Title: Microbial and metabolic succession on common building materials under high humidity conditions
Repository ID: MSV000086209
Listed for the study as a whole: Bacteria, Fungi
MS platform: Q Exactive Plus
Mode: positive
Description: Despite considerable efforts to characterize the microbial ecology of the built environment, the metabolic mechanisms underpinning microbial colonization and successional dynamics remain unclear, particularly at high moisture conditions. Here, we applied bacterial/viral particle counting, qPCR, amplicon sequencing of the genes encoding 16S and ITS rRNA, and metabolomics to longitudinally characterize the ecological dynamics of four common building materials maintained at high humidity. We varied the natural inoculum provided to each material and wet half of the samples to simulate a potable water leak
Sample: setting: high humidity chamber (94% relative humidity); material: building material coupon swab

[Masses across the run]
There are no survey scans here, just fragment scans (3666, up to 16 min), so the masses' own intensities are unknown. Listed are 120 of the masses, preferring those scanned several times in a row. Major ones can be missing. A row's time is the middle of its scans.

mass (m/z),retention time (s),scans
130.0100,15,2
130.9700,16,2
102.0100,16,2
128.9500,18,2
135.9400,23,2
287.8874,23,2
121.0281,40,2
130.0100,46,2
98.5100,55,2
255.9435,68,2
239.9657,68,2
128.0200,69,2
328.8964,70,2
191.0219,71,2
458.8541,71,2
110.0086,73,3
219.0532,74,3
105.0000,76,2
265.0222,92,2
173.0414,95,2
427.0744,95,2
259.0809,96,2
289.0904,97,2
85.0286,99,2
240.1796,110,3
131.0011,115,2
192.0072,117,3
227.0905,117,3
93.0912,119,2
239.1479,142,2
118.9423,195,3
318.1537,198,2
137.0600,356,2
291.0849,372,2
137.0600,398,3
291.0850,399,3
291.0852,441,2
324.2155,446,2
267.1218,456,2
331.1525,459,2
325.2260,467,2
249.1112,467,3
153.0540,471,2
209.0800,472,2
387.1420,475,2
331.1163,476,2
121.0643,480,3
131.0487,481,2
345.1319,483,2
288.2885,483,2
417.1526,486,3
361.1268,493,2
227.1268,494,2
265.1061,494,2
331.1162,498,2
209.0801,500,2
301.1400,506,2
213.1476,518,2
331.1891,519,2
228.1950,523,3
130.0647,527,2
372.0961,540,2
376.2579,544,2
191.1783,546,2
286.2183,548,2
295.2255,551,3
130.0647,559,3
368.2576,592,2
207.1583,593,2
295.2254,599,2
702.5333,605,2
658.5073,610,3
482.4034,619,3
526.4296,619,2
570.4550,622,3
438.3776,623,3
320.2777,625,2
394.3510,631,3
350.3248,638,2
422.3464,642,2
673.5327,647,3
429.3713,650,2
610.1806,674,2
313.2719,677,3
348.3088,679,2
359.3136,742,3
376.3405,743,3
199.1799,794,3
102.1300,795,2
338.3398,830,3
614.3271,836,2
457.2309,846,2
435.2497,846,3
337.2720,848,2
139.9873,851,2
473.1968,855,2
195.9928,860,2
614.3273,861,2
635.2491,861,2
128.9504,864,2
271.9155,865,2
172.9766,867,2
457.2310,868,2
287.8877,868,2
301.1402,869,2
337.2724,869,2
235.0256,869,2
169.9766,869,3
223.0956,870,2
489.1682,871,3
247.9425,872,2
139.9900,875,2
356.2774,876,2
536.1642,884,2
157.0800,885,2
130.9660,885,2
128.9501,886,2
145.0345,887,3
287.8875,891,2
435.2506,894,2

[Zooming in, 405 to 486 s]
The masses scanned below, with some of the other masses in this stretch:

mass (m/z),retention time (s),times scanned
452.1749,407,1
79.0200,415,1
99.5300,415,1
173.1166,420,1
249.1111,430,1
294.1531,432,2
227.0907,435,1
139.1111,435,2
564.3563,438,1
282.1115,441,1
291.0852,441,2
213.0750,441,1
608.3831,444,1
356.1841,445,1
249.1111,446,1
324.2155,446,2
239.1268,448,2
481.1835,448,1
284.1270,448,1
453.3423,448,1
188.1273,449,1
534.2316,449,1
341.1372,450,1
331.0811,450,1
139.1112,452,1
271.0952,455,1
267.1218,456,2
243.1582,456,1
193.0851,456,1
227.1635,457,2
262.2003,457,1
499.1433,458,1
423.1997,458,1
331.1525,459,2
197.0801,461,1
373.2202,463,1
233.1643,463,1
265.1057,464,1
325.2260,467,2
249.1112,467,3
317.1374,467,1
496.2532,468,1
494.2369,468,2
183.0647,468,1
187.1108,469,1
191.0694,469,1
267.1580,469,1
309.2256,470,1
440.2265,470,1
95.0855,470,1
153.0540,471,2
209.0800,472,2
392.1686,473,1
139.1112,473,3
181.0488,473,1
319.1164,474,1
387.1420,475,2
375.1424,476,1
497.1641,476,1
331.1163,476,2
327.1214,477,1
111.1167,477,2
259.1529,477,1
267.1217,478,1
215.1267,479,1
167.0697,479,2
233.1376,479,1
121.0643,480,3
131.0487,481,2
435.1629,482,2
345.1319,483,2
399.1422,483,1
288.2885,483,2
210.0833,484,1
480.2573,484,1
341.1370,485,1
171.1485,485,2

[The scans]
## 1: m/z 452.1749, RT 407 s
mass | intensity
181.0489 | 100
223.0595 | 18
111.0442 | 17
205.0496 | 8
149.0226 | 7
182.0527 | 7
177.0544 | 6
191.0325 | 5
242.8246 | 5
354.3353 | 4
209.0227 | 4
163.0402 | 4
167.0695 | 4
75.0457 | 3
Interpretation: C18H30NO12+; most likely C18H26O12 as [M+NH4]+. No structure assigned. (p = 0.98). Class: Prenol lipids.
Possible structures for C18H26O12 [M+NH4]+ (probability):
  0.35 COC(=O)CC1C(C(=O)OC)=COC(OC2OC(CO)C(O)C(O)C2O)C1=CCO
  0.65 not listed
Peaks:
  m/z 111.0442 C6H7O2+
  m/z 149.0226 C8H5O3+
  m/z 177.0544 C10H9O3+
  m/z 181.0489 C9H9O4+
  m/z 191.0325 C10H7O4+
  m/z 205.0496 C11H9O4+
  m/z 223.0595 C11H11O5+

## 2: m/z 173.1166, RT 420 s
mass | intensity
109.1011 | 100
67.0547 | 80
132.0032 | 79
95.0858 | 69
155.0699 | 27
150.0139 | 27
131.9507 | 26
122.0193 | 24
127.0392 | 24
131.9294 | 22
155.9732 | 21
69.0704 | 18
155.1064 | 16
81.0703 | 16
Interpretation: C9H17O3+; most likely C9H16O3 as [M+H]+. No structure assigned. (p = 0.96).
Peaks:
  m/z 67.0547 C5H7+
  m/z 69.0704 C5H9+
  m/z 81.0703 C6H9+
  m/z 95.0858 C7H11+
  m/z 109.1011 C8H13+
  m/z 155.1064 C9H15O2+

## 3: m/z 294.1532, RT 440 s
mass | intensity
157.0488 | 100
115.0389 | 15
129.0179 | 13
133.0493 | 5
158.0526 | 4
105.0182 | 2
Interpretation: Level 2: Triethyl citrate | C12H20O7 | [M+NH4]+ | CCOC(=O)CC(O)(CC(=O)OCC)C(=O)OCC. Belongs to Organic acids and derivatives / Carboxylic acids and derivatives.
Peaks:
  m/z 105.0182 C3H5O4+
  m/z 115.0389 C5H7O3+
  m/z 129.0179 C5H5O4+
  m/z 133.0493 C5H9O4+
  m/z 157.0488 C7H9O4+

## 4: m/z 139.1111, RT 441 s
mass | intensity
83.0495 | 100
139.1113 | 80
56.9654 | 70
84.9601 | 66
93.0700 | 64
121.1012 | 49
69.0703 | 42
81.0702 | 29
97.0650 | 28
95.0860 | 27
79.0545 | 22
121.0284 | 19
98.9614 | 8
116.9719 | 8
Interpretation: Ion formula C9H15O+; adduct and structure open. (p = 1.00).
Possible structures for C9H14O [M+H]+ (probability):
  0.14 Trans,cis-2,6-Nonadienal, CCC=CCCC=CC=O
  0.05 7-methyloct-6-en-1-yn-3-ol, C#CC(O)CCC=C(C)C
  0.05 CC(C)C1C=CC(=O)CC1
  0.76 not listed
Peaks:
  m/z 69.0703 C5H9+
  m/z 79.0545 C6H7+
  m/z 81.0702 C6H9+
  m/z 83.0495 C5H7O+
  m/z 93.0700 C7H9+
  m/z 95.0860 C7H11+
  m/z 97.0650 C6H9O+
  m/z 121.1012 C9H13+
  m/z 139.1113 C9H15O+ (precursor)

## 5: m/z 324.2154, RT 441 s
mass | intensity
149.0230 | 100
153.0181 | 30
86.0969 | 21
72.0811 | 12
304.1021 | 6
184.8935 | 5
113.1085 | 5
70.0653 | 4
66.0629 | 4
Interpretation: Ion formula C18H30NO4+; adduct and structure open. (p = 0.98). Class: Benzene and substituted derivatives.
Peaks:
  m/z 149.0230 C8H5O3+
  m/z 153.0181 C7H5O4+

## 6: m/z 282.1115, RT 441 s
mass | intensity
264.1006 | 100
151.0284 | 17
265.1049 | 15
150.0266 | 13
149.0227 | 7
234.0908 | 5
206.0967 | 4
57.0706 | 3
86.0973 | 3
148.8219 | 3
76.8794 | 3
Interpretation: C17H16NO3+; most likely C17H15NO3 as [M+H]+. No structure assigned. (p = 0.96).
Possible structures for C17H15NO3 [M+H]+ (probability):
  0.22 Noroliveroline, OC1c2ccccc2-c2c3c(cc4c2C1NCC4)OCO3
  0.07 ON1CCc2cc3c(c4c2C1Cc1ccccc1-4)OCO3 (in silico)
  0.06 CC1(O)c2ccccc2C2NC(=O)OC2c2ccccc21
  0.03 OC(c1ccccc1)C1NC=Cc2cc3c(cc21)OCO3 (in silico)
  0.62 not listed
Peaks:
  m/z 149.0227 C8H5O3+
  m/z 234.0908 C16H12NO+
  m/z 264.1006 C17H14NO2+

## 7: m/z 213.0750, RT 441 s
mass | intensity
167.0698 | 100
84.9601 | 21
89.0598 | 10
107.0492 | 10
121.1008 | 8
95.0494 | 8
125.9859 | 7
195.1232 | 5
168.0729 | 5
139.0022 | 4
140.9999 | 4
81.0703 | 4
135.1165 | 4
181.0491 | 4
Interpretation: C10H13O5+; most likely C10H12O5 as [M+H]+. No structure assigned. (p = 0.94).
Possible structures for C10H12O5 [M+H]+ (probability):
  0.15 Danielone, COc1cc(C(=O)CO)cc(OC)c1O
  0.04 COc1cc(CC(=O)O)cc(OC)c1O
  0.81 not listed
Peaks:
  m/z 81.0703 C6H9+
  m/z 89.0598 C4H9O2+
  m/z 95.0494 C6H7O+
  m/z 107.0492 C7H7O+
  m/z 167.0698 C9H11O3+

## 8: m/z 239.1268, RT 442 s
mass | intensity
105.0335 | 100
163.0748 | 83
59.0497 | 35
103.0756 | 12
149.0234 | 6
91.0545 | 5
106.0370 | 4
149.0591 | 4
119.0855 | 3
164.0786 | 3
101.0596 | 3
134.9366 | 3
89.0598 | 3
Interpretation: C13H19O4+; most likely C13H18O4 as [M+H]+. No structure assigned. (p = 0.99).
Possible structures for C13H18O4 [M+H]+ (probability):
  0.14 2-[2-(2-methoxyethoxy)ethoxy]-1-phenylethanone, COCCOCCOCC(=O)c1ccccc1
  0.09 1-(2-hydroxypropoxy)propan-2-yl benzoate, CC(O)COCC(C)OC(=O)c1ccccc1
  0.77 not listed
Peaks:
  m/z 59.0497 C3H7O+
  m/z 91.0545 C7H7+
  m/z 103.0756 C5H11O2+
  m/z 105.0335 C7H5O+
  m/z 163.0748 C10H11O2+

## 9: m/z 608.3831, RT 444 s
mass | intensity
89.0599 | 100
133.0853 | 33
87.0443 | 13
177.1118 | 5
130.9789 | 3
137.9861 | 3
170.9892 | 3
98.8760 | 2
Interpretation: HO-PEG13-OH, OCCOCCOCCOCCOCCOCCOCCOCCOCCOCCOCCOCCOCCO; C26H54O14, [M+NH4]+. No standard was run. (p = 0.96). Class: Organooxygen compounds.
Possible structures for C26H54O14 [M+NH4]+ (probability):
  0.96 HO-PEG13-OH, OCCOCCOCCOCCOCCOCCOCCOCCOCCOCCOCCOCCOCCO
  0.04 not listed
Peaks:
  m/z 87.0443 C4H7O2+
  m/z 89.0599 C4H9O2+ from *CCOCCO
  m/z 133.0853 C6H13O3+ from *CCOCCOCCO
  m/z 177.1118 C8H17O4+ from *CCOCCOCCOCCO

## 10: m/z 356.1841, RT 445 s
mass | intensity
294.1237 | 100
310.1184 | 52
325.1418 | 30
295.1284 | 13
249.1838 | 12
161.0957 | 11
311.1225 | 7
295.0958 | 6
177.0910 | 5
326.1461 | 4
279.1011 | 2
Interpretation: Glaucine, C21H25NO4, [M+H]+, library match (level 2). SMILES COc1cc2c(cc1OC)-c1c(OC)c(OC)cc3c1C(C2)N(C)CC3. Belongs to Alkaloids and derivatives > Aporphines.
Peaks:
  m/z 279.1011 C18H15O3+
  m/z 294.1237 C19H18O3+•
  m/z 310.1184 C19H18O4+•
  m/z 325.1418 C20H21O4+

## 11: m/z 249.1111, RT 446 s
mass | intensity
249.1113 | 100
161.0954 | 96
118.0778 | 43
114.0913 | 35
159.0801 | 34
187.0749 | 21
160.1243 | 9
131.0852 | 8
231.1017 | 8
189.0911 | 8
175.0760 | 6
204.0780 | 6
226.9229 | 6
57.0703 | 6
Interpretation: Ion formula C14H17O4+; adduct and structure open. (p = 0.99).
Possible structures for C14H16O4 [M+H]+ (probability):
  0.12 COC(=O)C1(C)CCc2cc(OC)ccc2C1=O
  0.88 not listed
Peaks:
  m/z 57.0703 C4H9+
  m/z 118.0778 C9H10+•
  m/z 131.0852 C10H11+
  m/z 159.0801 C11H11O+
  m/z 161.0954 C11H13O+
  m/z 175.0760 C11H11O2+
  m/z 187.0749 C12H11O2+
  m/z 189.0911 C12H13O2+
  m/z 231.1017 C14H15O3+
  m/z 249.1113 C14H17O4+ (precursor)

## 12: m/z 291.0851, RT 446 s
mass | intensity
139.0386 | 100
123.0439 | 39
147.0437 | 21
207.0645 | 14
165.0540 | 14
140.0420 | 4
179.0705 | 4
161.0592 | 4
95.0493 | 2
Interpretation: epicatechin, C15H14O6, [M+H]+, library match (level 2). SMILES Oc1cc(O)c2c(c1)OC(c1ccc(O)c(O)c1)C(O)C2 The spectrum does not separate it from 3`,4,4`,5,7-Pentahydroxyflavan (Oc1cc(O)c2c(c1)OC(c1ccc(O)c(O)c1)CC2O). Belongs to Phenylpropanoids and polyketides > Flavonoids.
Peaks:
  m/z 95.0493 C6H7O+
  m/z 123.0439 C7H7O2+
  m/z 139.0386 C7H7O3+
  m/z 147.0437 C9H7O2+
  m/z 161.0592 C10H9O2+
  m/z 165.0540 C9H9O3+
  m/z 179.0705 C10H11O3+
  m/z 207.0645 C11H11O4+

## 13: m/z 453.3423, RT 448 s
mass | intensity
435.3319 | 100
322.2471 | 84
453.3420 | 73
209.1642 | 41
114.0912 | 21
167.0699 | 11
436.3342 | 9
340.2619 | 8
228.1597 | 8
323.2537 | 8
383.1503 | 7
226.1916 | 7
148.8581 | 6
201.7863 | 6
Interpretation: Ion formula C24H45N4O4+; adduct and structure open. (p = 0.98).
Peaks:
  m/z 114.0912 C6H12NO+
  m/z 167.0699 C9H11O3+
  m/z 209.1642 C12H21N2O+
  m/z 226.1916 C12H24N3O+
  m/z 228.1597 C12H22NO3+
  m/z 322.2471 C18H32N3O2+
  m/z 340.2619 C23H34NO+
  m/z 435.3319 C24H43N4O3+
  m/z 453.3420 C24H45N4O4+ (precursor)

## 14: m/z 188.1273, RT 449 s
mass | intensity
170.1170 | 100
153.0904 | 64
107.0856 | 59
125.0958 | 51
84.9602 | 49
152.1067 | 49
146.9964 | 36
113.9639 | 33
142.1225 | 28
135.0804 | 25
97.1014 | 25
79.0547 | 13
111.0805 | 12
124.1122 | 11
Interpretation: C9H18NO3+; most likely C9H17NO3 as [M+H]+. No structure assigned. (p = 0.94). Class: Fatty Acyls.
Possible structures for C9H17NO3 [M+H]+ (probability):
  0.52 9-amino-9-oxononanoic acid, NC(=O)CCCCCCCC(=O)O
  0.07 8-amino-7-oxononanoic acid, CC(N)C(=O)CCCCCC(=O)O
  0.05 8-amino-2-methyl-8-oxooctanoic acid, CC(CCCCCC(N)=O)C(=O)O
  0.36 not listed
Peaks:
  m/z 79.0547 C6H7+
  m/z 97.1014 C7H13+
  m/z 107.0856 C8H11+
  m/z 111.0805 C7H11O+
  m/z 124.1122 C8H14N+
  m/z 125.0958 C8H13O+
  m/z 135.0804 C9H11O+
  m/z 142.1225 C8H16NO+
  m/z 152.1067 C9H14NO+
  m/z 153.0904 C9H13O2+
  m/z 170.1170 C9H16NO2+

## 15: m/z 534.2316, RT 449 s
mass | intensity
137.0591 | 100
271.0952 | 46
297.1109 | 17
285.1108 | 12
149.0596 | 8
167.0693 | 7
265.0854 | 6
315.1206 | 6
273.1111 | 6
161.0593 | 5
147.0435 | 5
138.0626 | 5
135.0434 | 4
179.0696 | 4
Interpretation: C27H36NO10+; most likely C27H32O10 as [M+NH4]+. No structure assigned. (p = 0.98). Class: Dibenzylbutane lignans.
Possible structures for C27H32O10 [M+NH4]+ (probability):
  0.44 COc1cc(C(O)C(CO)Oc2ccc(C(O)C(CO)c3ccc(O)c(OC)c3)cc2OC)ccc1O
  0.06 COc1cc(C(O)C(CO)Oc2ccc(C(O)C(CO)Oc3ccccc3OC)cc2OC)ccc1O
  0.50 not listed
Peaks:
  m/z 135.0434 C8H7O2+
  m/z 137.0591 C8H9O2+
  m/z 147.0435 C9H7O2+
  m/z 149.0596 C9H9O2+
  m/z 161.0593 C10H9O2+
  m/z 167.0693 C9H11O3+
  m/z 179.0696 C10H11O3+
  m/z 265.0854 C17H13O3+
  m/z 271.0952 C16H15O4+
  m/z 273.1111 C16H17O4+
  m/z 285.1108 C17H17O4+
  m/z 297.1109 C18H17O4+
  m/z 315.1206 C18H19O5+

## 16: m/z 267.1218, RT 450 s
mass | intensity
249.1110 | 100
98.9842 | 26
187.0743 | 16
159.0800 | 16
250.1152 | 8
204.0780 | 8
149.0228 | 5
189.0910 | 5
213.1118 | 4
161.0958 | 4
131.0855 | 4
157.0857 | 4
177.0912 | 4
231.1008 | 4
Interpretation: C14H19O5+; most likely C14H18O5 as [M+H]+. No structure assigned. (p = 0.97).
Peaks:
  m/z 149.0228 C8H5O3+
  m/z 159.0800 C11H11O+
  m/z 161.0958 C11H13O+
  m/z 187.0743 C12H11O2+
  m/z 189.0910 C12H13O2+
  m/z 213.1118 C11H17O4+
  m/z 249.1110 C14H17O4+

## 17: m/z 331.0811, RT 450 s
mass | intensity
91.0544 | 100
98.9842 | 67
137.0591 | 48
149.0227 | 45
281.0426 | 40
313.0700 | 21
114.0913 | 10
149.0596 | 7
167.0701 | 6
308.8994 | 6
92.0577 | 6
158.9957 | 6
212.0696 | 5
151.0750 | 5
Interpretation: Ion formula C17H15O7+; adduct and structure open. (p = 0.95).
Peaks:
  m/z 91.0544 C7H7+
  m/z 137.0591 C8H9O2+
  m/z 149.0227 C8H5O3+
  m/z 149.0596 C9H9O2+
  m/z 151.0750 C9H11O2+
  m/z 167.0701 C9H11O3+
  m/z 281.0426 C16H9O5+
  m/z 313.0700 C17H13O6+

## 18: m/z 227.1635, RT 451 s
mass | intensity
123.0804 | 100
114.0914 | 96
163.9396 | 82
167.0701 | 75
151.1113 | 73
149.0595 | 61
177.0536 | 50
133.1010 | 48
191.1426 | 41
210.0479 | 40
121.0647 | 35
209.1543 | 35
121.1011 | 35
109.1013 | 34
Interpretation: C13H23O3+; most likely C13H22O3 as [M+H]+. No structure assigned. (p = 0.97).
Peaks:
  m/z 109.1013 C8H13+
  m/z 121.0647 C8H9O+
  m/z 121.1011 C9H13+
  m/z 123.0804 C8H11O+
  m/z 133.1010 C10H13+
  m/z 151.1113 C10H15O+
  m/z 191.1426 C13H19O+
  m/z 209.1543 C13H21O2+

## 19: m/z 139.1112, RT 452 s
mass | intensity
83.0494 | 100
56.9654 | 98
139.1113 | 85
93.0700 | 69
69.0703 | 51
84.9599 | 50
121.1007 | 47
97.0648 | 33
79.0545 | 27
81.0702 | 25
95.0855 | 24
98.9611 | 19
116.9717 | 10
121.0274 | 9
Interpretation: Ion formula C9H15O+; adduct and structure open. (p = 1.00).
Possible structures for C9H14O [M+H]+ (probability):
  0.14 Trans,cis-2,6-Nonadienal, CCC=CCCC=CC=O
  0.05 7-methyloct-6-en-1-yn-3-ol, C#CC(O)CCC=C(C)C
  0.05 CC(C)C1C=CC(=O)CC1
  0.76 not listed
Peaks:
  m/z 69.0703 C5H9+
  m/z 79.0545 C6H7+
  m/z 81.0702 C6H9+
  m/z 83.0494 C5H7O+
  m/z 93.0700 C7H9+
  m/z 95.0855 C7H11+
  m/z 97.0648 C6H9O+
  m/z 121.1007 C9H13+
  m/z 139.1113 C9H15O+ (precursor)

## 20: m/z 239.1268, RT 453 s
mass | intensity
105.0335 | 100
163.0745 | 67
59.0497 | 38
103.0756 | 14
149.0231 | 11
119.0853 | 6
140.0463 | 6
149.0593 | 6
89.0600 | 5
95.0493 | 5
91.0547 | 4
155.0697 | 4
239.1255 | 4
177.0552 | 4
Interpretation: C13H19O4+; most likely C13H18O4 as [M+H]+. No structure assigned. (p = 0.98).
Possible structures for C13H18O4 [M+H]+ (probability):
  0.14 2-[2-(2-methoxyethoxy)ethoxy]-1-phenylethanone, COCCOCCOCC(=O)c1ccccc1
  0.09 1-(2-hydroxypropoxy)propan-2-yl benzoate, CC(O)COCC(C)OC(=O)c1ccccc1
  0.77 not listed
Peaks:
  m/z 59.0497 C3H7O+
  m/z 89.0600 C4H9O2+
  m/z 91.0547 C7H7+
  m/z 95.0493 C6H7O+
  m/z 103.0756 C5H11O2+
  m/z 105.0335 C7H5O+
  m/z 119.0853 C9H11+
  m/z 149.0593 C9H9O2+
  m/z 155.0697 C8H11O3+
  m/z 163.0745 C10H11O2+
  m/z 239.1255 C13H19O4+ (precursor)

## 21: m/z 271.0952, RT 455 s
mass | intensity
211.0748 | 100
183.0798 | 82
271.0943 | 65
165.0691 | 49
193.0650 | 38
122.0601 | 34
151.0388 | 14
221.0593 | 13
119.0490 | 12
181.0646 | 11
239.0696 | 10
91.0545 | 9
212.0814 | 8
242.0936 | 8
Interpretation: C16H15O4+; most likely C16H14O4 as [M+H]+. No structure assigned. (p = 0.75).
Possible structures for C16H14O4 [M+H]+ (probability):
  0.34 COc1cc(C=Cc2ccc(O)c(C=O)c2)ccc1O
  0.03 COc1cc(C=Cc2ccc(O)cc2)cc(C=O)c1O (in silico)
  0.63 not listed
Peaks:
  m/z 91.0545 C7H7+
  m/z 119.0490 C8H7O+
  m/z 151.0388 C8H7O3+
  m/z 165.0691 C13H9+
  m/z 181.0646 C13H9O+
  m/z 183.0798 C13H11O+
  m/z 193.0650 C14H9O+
  m/z 211.0748 C14H11O2+
  m/z 221.0593 C15H9O2+
  m/z 239.0696 C15H11O3+
  m/z 271.0943 C16H15O4+ (precursor)

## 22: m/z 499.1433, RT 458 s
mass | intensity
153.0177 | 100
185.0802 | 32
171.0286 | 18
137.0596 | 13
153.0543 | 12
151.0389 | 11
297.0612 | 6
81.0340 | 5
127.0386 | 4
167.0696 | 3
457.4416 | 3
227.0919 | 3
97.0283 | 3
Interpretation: C22H27O13+; most likely C22H26O13 as [M+H]+. No structure assigned. (p = 0.98). Class: Organooxygen compounds.
Possible structures for C22H26O13 [M+H]+ (probability):
  0.44 COc1cc(OC2OC(COC(=O)c3cc(O)c(O)c(O)c3)C(O)C(O)C2O)cc(OC)c1OC
  0.03 COc1cc(OC)c(OC2OC(COC(=O)c3cc(O)c(O)c(O)c3)C(O)C(O)C2O)c(OC)c1
  0.53 not listed
Peaks:
  m/z 81.0340 C5H5O+
  m/z 127.0386 C6H7O3+
  m/z 137.0596 C8H9O2+
  m/z 151.0389 C8H7O3+
  m/z 153.0177 C7H5O4+
  m/z 153.0543 C8H9O3+
  m/z 171.0286 C7H7O5+
  m/z 185.0802 C9H13O4+
  m/z 297.0612 C13H13O8+

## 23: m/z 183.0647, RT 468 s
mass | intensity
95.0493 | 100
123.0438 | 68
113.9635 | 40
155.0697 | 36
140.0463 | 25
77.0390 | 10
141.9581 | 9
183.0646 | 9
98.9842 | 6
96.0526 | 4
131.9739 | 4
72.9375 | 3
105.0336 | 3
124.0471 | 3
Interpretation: C9H11O4+; most likely C9H10O4 as [M+H]+. No structure assigned. (p = 0.99).
Possible structures for C9H10O4 [M+H]+ (probability):
  0.38 Syringaldehyde, COc1cc(C=O)cc(OC)c1O
  0.62 not listed
Peaks:
  m/z 77.0390 C6H5+
  m/z 95.0493 C6H7O+
  m/z 123.0438 C7H7O2+
  m/z 140.0463 C7H8O3+•
  m/z 155.0697 C8H11O3+
  m/z 183.0646 C9H11O4+ (precursor)

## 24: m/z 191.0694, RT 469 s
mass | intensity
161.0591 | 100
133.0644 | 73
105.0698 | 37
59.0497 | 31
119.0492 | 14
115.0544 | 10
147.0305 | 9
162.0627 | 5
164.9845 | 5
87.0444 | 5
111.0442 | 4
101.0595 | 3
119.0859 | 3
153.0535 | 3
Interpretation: Ion formula C11H11O3+; adduct and structure open. (p = 1.00).
Peaks:
  m/z 59.0497 C3H7O+
  m/z 87.0444 C4H7O2+
  m/z 105.0698 C8H9+
  m/z 115.0544 C9H7+
  m/z 119.0492 C8H7O+
  m/z 133.0644 C9H9O+
  m/z 161.0591 C10H9O2+

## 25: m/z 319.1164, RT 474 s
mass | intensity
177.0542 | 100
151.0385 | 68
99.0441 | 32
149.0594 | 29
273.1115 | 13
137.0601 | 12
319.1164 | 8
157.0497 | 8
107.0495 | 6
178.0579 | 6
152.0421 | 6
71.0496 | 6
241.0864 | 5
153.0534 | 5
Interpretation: C17H19O6+; most likely C17H18O6 as [M+H]+. No structure assigned. (p = 0.95).
Possible structures for C17H18O6 [M+H]+ (probability):
  0.41 COc1cc(C(=O)C(CO)c2ccc(O)c(OC)c2)ccc1O
  0.18 Erone, COc1cc(C(=O)C(CO)Oc2ccccc2OC)ccc1O
  0.07 COc1ccc(C(=O)C(O)Cc2ccc(O)c(OC)c2)c(O)c1
  0.04 COc1ccc(O)c(C(=O)C(CO)c2ccc(OC)c(O)c2)c1
  0.30 not listed
Peaks:
  m/z 71.0496 C4H7O+
  m/z 99.0441 C5H7O2+
  m/z 107.0495 C7H7O+
  m/z 137.0601 C8H9O2+
  m/z 149.0594 C9H9O2+
  m/z 151.0385 C8H7O3+
  m/z 153.0534 C8H9O3+
  m/z 157.0497 C7H9O4+
  m/z 177.0542 C10H9O3+
  m/z 241.0864 C15H13O3+
  m/z 273.1115 C16H17O4+
  m/z 319.1164 C17H19O6+ (precursor)

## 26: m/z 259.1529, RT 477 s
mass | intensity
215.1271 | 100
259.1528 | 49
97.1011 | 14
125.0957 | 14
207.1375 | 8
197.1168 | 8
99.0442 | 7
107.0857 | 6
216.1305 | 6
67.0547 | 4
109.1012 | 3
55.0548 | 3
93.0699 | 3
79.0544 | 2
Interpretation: Ion formula C13H23O5+; adduct and structure open. (p = 0.92).
Possible structures (probability):
  0.24 bis(2-hydroxyethyl) nonanedioate, O=C(CCCCCCCC(=O)OCCO)OCCO as [M+H-H2O]+
  0.16 1,4,7-trioxacyclohexadecane-8,16-dione, O=C1CCCCCCCC(=O)OCCOCCO1 as [M+H]+
  0.07 9-[2-(2-hydroxyethoxy)ethoxy]-9-oxononanoic acid, O=C(O)CCCCCCCC(=O)OCCOCCO as [M+H-H2O]+
  0.53 not listed
Peaks:
  m/z 97.1011 C7H13+
  m/z 99.0442 C5H7O2+
  m/z 107.0857 C8H11+
  m/z 125.0957 C8H13O+
  m/z 197.1168 C11H17O3+
  m/z 215.1271 C11H19O4+
  m/z 259.1528 C13H23O5+ (precursor)

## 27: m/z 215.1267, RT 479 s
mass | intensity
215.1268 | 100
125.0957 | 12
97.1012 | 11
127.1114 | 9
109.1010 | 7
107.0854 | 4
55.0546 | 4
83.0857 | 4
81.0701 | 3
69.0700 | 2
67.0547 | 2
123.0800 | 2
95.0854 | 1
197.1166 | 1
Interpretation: Level 3: related to the [M+H]+ ion of Azelaic acid, O=C(O)CCCCCCCC(=O)O, with +C2H2 (+26.0157 Da). (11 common, 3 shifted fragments) Likely C11H18O4, observed as [M+H]+. The formula is firmer than the structure.
Peaks:
  m/z 55.0546 C4H7+
  m/z 67.0547 C5H7+
  m/z 69.0700 C5H9+
  m/z 81.0701 C6H9+
  m/z 83.0857 C6H11+
  m/z 95.0854 C7H11+
  m/z 97.1012 C7H13+
  m/z 107.0854 C8H11+
  m/z 109.1010 C8H13+
  m/z 125.0957 C8H13O+
  m/z 127.1114 C8H15O+
  m/z 197.1166 C11H17O3+
  m/z 215.1268 C11H19O4+ (precursor)

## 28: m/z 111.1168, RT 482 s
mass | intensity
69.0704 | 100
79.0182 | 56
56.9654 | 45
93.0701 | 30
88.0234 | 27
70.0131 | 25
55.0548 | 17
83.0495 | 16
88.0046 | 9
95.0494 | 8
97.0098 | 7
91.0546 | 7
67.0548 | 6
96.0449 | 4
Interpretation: Ion formula C8H15+; adduct and structure open. A better scan would help confirm this.

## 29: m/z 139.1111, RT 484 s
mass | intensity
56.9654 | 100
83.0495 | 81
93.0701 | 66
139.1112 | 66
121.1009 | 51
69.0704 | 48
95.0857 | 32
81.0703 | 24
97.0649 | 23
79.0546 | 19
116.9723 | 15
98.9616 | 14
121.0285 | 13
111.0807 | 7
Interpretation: Ion formula C9H15O+; adduct and structure open. (p = 1.00).
Peaks:
  m/z 69.0704 C5H9+
  m/z 79.0546 C6H7+
  m/z 81.0703 C6H9+
  m/z 83.0495 C5H7O+
  m/z 93.0701 C7H9+
  m/z 95.0857 C7H11+
  m/z 97.0649 C6H9O+
  m/z 111.0807 C7H11O+
  m/z 121.1009 C9H13+
  m/z 139.1112 C9H15O+ (precursor)

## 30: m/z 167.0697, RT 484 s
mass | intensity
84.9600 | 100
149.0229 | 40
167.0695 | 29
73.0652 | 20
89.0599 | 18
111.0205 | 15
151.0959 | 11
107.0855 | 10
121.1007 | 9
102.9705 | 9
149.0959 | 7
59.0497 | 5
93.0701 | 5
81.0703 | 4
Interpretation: C9H11O3+; most likely C9H10O3 as [M+H]+. No structure assigned. Some main peaks are unassigned, so the spectrum may be mixed.

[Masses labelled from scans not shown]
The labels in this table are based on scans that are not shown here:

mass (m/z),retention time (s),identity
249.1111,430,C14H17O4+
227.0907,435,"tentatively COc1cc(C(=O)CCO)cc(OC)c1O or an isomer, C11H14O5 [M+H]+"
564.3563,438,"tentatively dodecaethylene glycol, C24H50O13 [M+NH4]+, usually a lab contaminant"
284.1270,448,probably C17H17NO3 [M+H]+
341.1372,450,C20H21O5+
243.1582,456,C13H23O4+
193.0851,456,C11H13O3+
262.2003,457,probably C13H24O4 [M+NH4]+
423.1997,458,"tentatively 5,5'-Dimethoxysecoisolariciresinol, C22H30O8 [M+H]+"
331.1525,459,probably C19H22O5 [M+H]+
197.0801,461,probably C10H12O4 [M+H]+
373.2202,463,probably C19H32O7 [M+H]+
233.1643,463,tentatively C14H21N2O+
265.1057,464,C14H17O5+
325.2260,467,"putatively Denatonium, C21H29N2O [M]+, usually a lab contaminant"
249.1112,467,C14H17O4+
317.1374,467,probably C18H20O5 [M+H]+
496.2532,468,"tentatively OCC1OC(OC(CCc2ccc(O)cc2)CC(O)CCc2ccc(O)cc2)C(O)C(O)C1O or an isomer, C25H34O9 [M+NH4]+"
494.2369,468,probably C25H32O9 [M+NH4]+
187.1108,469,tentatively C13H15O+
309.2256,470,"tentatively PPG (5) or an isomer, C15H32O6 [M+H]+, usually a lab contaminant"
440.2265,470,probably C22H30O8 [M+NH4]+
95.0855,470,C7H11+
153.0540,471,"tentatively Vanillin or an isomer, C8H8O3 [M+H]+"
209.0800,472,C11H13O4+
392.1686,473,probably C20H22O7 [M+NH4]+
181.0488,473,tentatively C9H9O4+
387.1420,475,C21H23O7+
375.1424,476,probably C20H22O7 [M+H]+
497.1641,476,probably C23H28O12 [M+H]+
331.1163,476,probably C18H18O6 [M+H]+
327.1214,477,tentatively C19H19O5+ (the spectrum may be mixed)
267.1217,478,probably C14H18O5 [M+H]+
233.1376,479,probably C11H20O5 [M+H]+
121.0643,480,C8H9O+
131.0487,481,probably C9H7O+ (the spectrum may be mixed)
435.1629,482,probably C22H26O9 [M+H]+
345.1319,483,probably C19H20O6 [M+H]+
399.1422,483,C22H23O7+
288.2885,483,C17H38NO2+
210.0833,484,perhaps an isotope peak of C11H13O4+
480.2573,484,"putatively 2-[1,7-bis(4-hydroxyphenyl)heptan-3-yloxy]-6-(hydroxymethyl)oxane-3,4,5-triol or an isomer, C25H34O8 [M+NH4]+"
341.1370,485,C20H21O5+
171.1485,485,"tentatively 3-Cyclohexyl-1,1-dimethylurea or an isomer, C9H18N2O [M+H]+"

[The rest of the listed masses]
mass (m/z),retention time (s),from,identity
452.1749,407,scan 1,probably C18H26O12 [M+NH4]+
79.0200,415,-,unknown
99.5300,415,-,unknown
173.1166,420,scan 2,probably C9H16O3 [M+H]+
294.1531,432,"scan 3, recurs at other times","putatively Triethyl citrate, C12H20O7 [M+NH4]+, usually a lab contaminant (perhaps background, or a peak's tail)"
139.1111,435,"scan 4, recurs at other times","C9H15O+ (perhaps background, or a peak's tail)"
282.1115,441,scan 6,probably C17H15NO3 [M+H]+
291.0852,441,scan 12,"putatively epicatechin or an isomer, C15H14O6 [M+H]+"
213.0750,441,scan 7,probably C10H12O5 [M+H]+
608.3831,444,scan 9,"HO-PEG13-OH, C26H54O14 [M+NH4]+, usually a lab contaminant"
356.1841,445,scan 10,"putatively Glaucine, C21H25NO4 [M+H]+"
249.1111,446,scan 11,C14H17O4+
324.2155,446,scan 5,C18H30NO4+
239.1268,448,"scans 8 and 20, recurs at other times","probably C13H18O4 [M+H]+ (perhaps background, or a peak's tail)"
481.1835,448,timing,probably [M+H-2H2O]+ of the molecule that gives 534.2316 (C27H32O10)
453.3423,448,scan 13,C24H45N4O4+
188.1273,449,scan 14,probably C9H17NO3 [M+H]+
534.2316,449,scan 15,probably C27H32O10 [M+NH4]+
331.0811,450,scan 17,C17H15O7+
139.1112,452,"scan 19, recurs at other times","C9H15O+ (perhaps background, or a peak's tail)"
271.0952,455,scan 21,probably C16H14O4 [M+H]+
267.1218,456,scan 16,probably C14H18O5 [M+H]+
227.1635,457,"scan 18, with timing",probably [M+H-H2O]+ of the molecule that gives 262.2003 (C13H24O4)
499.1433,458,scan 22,probably C22H26O13 [M+H]+
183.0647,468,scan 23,probably C9H10O4 [M+H]+
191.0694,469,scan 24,C11H11O3+
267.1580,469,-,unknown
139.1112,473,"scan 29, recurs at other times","C9H15O+ (perhaps background, or a peak's tail)"
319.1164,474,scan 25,probably C17H18O6 [M+H]+
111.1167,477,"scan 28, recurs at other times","probably C8H15+ (perhaps background, or a peak's tail)"
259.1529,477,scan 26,C13H23O5+
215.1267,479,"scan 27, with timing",probably [M+H-H2O]+ of the molecule that gives 233.1376 (C11H20O5)
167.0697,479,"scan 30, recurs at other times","probably C9H10O3 [M+H]+ (the spectrum may be mixed) (perhaps background, or a peak's tail)"

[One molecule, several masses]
- At 449 s, 2 masses probably come from one molecule, C27H32O10: 534.2316 [M+NH4]+ and 481.1835 [M+H-2H2O]+.
- At 457 s, 2 masses probably come from one molecule, C13H24O4: 262.2003 [M+NH4]+ and 227.1635 [M+H-H2O]+.
- At 479 s, 2 masses probably come from one molecule, C11H20O5: 233.1376 [M+H]+ and 215.1267 [M+H-H2O]+.